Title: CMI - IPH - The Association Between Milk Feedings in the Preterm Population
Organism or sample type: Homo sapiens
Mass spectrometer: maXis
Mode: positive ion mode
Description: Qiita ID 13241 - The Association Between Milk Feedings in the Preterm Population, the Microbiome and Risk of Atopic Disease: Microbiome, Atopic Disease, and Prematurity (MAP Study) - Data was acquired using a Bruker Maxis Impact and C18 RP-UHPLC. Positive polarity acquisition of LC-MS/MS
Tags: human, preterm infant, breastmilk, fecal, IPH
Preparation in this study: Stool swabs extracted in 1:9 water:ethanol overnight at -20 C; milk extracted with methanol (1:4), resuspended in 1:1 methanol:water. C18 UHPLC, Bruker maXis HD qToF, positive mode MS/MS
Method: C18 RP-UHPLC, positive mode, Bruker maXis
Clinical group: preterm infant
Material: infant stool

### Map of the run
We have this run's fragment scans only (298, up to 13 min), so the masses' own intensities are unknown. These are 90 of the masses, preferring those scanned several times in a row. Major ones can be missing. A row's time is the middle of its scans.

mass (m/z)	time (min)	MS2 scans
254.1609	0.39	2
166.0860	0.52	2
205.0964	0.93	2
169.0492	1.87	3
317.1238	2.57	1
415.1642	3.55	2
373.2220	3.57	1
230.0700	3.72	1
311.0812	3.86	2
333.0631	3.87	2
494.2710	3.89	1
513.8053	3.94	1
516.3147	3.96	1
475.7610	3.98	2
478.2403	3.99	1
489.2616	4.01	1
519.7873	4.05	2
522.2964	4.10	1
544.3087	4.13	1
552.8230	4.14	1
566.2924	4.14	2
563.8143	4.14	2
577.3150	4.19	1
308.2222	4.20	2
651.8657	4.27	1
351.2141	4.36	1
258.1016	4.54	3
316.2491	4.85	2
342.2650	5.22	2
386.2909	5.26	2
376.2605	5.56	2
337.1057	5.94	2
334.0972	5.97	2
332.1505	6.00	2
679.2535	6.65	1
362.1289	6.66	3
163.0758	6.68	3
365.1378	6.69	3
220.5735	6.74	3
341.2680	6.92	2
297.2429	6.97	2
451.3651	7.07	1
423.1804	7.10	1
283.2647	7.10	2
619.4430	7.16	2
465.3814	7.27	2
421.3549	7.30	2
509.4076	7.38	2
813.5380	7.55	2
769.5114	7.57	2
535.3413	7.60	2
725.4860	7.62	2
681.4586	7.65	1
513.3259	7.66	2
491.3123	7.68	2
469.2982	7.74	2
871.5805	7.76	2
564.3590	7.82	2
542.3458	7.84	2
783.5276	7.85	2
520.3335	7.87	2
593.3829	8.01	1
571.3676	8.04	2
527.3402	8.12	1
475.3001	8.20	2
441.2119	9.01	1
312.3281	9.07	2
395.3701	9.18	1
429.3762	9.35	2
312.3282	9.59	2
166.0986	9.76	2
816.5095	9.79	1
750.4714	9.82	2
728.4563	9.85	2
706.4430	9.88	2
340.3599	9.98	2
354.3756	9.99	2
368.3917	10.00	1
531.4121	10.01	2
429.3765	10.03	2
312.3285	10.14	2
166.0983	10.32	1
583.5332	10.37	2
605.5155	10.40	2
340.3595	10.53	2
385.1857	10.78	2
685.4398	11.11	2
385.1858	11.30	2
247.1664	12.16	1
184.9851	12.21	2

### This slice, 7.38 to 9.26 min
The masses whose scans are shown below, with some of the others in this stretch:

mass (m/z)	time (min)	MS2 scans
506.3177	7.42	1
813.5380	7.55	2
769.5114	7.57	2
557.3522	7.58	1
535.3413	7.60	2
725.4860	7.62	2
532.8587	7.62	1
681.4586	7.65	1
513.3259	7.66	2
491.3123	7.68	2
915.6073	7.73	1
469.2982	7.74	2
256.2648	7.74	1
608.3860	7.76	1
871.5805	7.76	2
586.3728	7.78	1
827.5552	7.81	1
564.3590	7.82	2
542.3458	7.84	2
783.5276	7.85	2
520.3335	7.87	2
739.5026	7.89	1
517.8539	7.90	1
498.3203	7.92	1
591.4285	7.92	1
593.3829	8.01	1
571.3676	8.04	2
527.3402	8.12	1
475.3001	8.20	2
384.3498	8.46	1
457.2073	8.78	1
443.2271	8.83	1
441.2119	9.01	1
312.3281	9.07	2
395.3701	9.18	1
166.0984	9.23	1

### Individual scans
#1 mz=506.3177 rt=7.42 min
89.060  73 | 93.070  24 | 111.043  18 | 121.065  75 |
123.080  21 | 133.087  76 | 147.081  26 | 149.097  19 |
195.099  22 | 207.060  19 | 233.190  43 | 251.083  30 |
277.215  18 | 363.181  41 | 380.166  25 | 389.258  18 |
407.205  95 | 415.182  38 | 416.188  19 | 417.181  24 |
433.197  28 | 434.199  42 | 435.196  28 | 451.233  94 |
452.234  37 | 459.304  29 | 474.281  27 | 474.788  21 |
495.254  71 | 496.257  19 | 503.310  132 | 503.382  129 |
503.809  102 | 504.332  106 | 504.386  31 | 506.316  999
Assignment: Low-mass fragments fit 149.097 C10H13O+, 121.065 C8H9O+, 93.070 C7H9+, 89.060 C4H9O2+. No confident formula. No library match.

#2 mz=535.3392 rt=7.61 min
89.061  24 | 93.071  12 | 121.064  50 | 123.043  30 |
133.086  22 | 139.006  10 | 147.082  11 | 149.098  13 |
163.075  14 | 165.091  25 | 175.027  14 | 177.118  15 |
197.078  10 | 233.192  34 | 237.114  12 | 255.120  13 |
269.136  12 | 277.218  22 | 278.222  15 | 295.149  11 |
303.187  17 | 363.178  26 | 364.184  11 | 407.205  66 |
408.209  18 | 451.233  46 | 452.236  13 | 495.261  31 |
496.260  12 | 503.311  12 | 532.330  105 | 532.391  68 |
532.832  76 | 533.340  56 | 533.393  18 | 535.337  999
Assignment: Mass differences fit CH4O to 503.311. Low-mass fragments fit 133.086 C6H13O3+. No confident formula. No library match.

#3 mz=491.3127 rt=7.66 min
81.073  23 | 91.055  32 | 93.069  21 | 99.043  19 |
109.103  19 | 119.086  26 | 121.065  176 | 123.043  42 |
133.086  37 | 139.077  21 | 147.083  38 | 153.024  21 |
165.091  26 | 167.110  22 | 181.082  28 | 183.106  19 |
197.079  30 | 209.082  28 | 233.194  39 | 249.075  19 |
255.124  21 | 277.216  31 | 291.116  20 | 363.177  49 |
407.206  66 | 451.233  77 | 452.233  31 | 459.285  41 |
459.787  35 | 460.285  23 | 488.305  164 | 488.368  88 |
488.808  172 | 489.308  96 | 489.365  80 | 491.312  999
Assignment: Mass differences fit CH4O to 459.285. Low-mass fragments fit 133.086 C6H13O3+, 121.065 C8H9O+, 119.086 C9H11+, 91.055 C7H7+. No confident formula. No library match.

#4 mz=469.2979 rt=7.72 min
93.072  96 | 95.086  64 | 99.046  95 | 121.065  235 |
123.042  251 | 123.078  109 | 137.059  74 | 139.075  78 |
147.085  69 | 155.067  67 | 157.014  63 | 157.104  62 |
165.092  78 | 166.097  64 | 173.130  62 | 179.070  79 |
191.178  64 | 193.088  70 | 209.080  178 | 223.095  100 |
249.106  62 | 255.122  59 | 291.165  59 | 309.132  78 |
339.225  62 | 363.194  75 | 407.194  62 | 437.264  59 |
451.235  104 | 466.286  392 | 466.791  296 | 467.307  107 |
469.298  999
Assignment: Low-mass fragments fit 165.092 C10H13O2+, 95.086 C7H11+. No confident formula. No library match.

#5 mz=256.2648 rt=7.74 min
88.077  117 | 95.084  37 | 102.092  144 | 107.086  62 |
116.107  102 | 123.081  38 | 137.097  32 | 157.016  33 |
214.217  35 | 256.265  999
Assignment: Tentatively Palmitamide, CCCCCCCCCCCCCCCC(N)=O or a related isomer (C16H33NO, [M+H]+). Confidence 0.59. Class: Fatty Acyls.
Possible structures for C16H33NO [M+H]+ (probability):
Palmitamide, CCCCCCCCCCCCCCCC(N)=O 0.42
not listed 0.58
Peaks:
95.084 C7H11+
102.092 C5H12NO+
107.086 C8H11+
116.107 C6H14NO+
214.217 C13H28NO+ (loss of C3H6)
256.265 C16H34NO+ (precursor)

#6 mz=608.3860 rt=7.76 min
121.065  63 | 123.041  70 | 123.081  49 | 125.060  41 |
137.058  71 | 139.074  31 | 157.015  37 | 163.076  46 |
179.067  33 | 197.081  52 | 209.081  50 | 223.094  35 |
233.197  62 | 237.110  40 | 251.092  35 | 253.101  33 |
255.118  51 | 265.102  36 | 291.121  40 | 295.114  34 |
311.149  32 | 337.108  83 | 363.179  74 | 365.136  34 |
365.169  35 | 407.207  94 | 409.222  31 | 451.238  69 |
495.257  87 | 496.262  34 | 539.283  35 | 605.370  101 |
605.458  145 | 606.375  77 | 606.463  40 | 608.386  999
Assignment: Low-mass fragments fit 123.081 C8H11O+, 121.065 C8H9O+. No confident formula. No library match.

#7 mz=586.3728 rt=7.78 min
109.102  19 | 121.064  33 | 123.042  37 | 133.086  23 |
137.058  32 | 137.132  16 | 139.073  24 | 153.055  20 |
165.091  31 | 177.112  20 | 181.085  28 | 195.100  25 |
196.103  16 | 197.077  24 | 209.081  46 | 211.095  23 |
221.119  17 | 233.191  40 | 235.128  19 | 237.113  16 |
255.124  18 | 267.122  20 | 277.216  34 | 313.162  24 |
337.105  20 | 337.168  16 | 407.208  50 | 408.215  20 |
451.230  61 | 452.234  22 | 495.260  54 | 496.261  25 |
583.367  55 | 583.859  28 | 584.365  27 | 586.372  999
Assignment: Low-mass fragments fit 153.055 C8H9O3+, 137.132 C10H17+, 133.086 C6H13O3+. No confident formula. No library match.

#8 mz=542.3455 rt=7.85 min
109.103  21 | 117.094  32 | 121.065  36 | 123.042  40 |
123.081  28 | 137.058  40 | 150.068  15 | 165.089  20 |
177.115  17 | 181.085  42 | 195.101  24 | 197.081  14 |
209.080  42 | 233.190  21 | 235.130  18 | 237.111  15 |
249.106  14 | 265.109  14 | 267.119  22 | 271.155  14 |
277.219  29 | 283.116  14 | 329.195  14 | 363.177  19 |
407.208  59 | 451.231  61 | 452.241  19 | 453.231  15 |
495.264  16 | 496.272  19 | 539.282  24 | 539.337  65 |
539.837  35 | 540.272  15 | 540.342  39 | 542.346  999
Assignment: Low-mass fragments fit 121.065 C8H9O+. No confident formula. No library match.

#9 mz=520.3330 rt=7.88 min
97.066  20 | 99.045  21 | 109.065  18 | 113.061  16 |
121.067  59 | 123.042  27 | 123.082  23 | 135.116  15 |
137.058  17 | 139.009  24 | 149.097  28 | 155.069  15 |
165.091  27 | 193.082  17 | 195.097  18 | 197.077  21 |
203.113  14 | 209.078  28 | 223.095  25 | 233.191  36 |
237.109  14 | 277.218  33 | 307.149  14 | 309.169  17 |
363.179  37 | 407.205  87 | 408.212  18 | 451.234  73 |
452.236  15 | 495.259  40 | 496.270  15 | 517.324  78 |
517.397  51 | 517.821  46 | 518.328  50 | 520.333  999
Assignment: Best ion formula, uncertain: C22H50NO12+. This spectrum alone may not be enough to confirm it.

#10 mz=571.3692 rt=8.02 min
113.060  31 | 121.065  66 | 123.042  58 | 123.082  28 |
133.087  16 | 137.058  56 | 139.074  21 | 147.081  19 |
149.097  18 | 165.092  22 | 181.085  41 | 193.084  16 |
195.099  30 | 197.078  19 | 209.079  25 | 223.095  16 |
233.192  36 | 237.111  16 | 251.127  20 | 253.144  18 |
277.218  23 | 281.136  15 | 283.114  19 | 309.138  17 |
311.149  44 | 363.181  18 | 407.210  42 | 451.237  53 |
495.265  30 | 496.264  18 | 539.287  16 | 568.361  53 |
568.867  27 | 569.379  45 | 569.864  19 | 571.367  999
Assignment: Low-mass fragments fit 165.092 C10H13O2+, 149.097 C10H13O+. No confident formula. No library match.

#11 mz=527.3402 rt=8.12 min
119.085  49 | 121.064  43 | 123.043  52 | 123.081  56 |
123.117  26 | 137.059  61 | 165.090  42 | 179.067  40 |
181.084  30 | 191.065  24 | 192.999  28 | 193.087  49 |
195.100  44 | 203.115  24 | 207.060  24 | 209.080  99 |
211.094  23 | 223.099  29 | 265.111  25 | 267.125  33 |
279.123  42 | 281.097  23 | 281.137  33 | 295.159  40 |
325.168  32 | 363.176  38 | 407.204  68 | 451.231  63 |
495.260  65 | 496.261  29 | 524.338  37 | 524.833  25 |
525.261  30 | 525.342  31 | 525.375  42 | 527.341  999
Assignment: Low-mass fragments fit 123.117 C9H15+, 123.081 C8H11O+. No confident formula. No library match.

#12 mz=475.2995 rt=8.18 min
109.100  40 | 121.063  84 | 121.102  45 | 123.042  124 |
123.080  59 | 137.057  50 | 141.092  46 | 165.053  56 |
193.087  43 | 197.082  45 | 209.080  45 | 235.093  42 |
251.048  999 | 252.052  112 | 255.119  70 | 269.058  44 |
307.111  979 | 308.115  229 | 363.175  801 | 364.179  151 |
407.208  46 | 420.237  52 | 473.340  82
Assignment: Ion C28H44O4P+, likely [M+H]+ of C28H43O4P; structure open.

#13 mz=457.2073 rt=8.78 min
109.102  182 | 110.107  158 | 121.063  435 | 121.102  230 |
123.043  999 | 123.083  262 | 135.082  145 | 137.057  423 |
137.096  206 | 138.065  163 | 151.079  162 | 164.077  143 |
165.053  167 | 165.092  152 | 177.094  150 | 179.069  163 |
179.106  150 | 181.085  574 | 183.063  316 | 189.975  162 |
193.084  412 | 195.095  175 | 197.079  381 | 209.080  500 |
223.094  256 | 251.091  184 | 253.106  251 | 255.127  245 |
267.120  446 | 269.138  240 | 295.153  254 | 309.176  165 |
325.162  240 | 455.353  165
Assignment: Mass differences fit C6H10O5 to 295.153. Low-mass fragments fit 121.102 C9H13+. Tentative formulas, best first: C23H29N4O6+ 0.08. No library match.

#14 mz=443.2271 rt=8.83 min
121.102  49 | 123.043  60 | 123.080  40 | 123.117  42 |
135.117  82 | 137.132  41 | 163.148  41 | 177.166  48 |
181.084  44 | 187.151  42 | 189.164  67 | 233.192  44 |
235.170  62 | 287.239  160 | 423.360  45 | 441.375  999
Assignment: Best ion formula, uncertain: C22H35O9+. This spectrum alone may not be enough to confirm it. Some main peaks are unassigned, so the spectrum may be mixed.

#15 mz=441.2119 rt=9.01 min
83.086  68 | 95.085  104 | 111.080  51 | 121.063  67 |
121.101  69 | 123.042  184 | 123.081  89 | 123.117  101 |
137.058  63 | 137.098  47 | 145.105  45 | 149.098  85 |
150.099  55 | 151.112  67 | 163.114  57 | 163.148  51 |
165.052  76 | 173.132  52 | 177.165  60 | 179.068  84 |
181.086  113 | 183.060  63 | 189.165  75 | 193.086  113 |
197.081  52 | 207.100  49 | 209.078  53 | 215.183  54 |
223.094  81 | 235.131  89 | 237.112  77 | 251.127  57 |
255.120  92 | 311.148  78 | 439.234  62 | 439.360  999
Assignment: Low-mass fragments fit 173.132 C13H17+, 163.148 C12H19+, 123.117 C9H15+, 123.081 C8H11O+, 121.101 C9H13+, 95.085 C7H11+, 83.086 C6H11+. No confident formula. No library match.

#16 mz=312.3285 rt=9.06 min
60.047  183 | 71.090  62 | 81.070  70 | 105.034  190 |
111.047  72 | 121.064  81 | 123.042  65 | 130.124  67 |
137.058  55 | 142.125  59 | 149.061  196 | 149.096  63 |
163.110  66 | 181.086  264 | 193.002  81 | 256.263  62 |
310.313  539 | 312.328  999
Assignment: Best ion formula, uncertain: C20H42NO+. A better scan would help confirm this.

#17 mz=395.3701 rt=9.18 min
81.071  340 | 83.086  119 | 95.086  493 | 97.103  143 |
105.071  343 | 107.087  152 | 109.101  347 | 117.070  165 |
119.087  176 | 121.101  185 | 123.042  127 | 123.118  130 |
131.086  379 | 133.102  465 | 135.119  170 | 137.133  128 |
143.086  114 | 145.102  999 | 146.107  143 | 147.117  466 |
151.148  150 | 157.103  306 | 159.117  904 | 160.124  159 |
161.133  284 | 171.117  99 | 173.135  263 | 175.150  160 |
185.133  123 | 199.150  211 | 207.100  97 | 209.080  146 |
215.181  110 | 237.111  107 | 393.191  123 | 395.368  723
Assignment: Best ion formula, uncertain: C29H47+. Confidence 0.88. Class: Steroids and steroid derivatives.
Possible structures (probability):
Ikshusterol, CCC(CCC(C)C1CCC2C3C(O)C=C4CC(O)CCC4(C)C3CCC12C)C(C)C as [M+H-2H2O]+ 0.19
Stigmast-4-ene-3,6-diol, CCC(CCC(C)C1CCC2C3CC(O)C4=CC(O)CCC4(C)C3CCC12C)C(C)C as [M+H-2H2O]+ 0.04
CCC(CCC(C)C1CCC2C3C=CC4=CC=CCC4(C)C3CCC12C)C(C)C as [M+H]+ 0.04
not listed 0.73
Peaks:
83.086 C6H11+
95.086 C7H11+
105.071 C8H9+
109.101 C8H13+
117.070 C9H9+
121.101 C9H13+
131.086 C10H11+
133.102 C10H13+
137.133 C10H17+
143.086 C11H11+
145.102 C11H13+
147.117 C11H15+
151.148 C11H19+
159.117 C12H15+
160.124 C12H16+•
161.133 C12H17+
171.117 C13H15+
185.133 C14H17+
215.181 C16H23+
395.368 C29H47+ (precursor)

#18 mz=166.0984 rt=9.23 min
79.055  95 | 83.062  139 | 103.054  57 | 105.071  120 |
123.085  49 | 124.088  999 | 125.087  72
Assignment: Best ion formula, uncertain: C8H12N3O+.

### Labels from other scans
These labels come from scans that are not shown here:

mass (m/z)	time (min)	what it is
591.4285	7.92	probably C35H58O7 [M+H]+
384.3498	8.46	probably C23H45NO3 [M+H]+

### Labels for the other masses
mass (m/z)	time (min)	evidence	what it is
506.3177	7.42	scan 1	unassigned
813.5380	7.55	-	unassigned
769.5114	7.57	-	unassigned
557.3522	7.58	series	likely an ethoxylated polymer, in a series with steps of C2H4O
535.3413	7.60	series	likely an ethoxylated polymer, in a series with steps of C2H4O
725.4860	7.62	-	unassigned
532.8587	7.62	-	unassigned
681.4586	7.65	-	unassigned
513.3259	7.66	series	likely an ethoxylated polymer, in a series with steps of C2H4O
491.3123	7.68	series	likely an ethoxylated polymer, in a series with steps of C2H4O
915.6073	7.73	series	likely an ethoxylated polymer, in a series with steps of C2H4O
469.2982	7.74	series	likely an ethoxylated polymer, in a series with steps of C2H4O
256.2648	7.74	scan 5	tentatively Palmitamide or an isomer, C16H33NO [M+H]+, usually a lab contaminant
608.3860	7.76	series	likely an ethoxylated polymer, in a series with steps of C2H4O
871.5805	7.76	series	likely an ethoxylated polymer, in a series with steps of C2H4O
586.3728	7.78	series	likely an ethoxylated polymer, in a series with steps of C2H4O
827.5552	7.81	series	likely an ethoxylated polymer, in a series with steps of C2H4O
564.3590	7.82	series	likely an ethoxylated polymer, in a series with steps of C2H4O
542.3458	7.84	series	likely an ethoxylated polymer, in a series with steps of C2H4O
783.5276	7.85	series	likely an ethoxylated polymer, in a series with steps of C2H4O
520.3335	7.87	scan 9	tentatively C22H50NO12+, in a PEG-type series, so probably a contaminant
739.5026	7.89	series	likely an ethoxylated polymer, in a series with steps of C2H4O
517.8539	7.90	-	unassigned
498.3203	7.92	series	likely an ethoxylated polymer, in a series with steps of C2H4O
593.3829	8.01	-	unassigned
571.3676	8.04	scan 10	unassigned
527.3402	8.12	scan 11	unassigned
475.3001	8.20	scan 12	probably C28H43O4P [M+H]+
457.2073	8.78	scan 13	unassigned
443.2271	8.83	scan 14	tentatively C22H35O9+ (the spectrum may be mixed)
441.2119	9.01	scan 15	unassigned
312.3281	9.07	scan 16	tentatively C20H42NO+
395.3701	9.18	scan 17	tentatively C29H47+
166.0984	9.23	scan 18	tentatively C8H12N3O+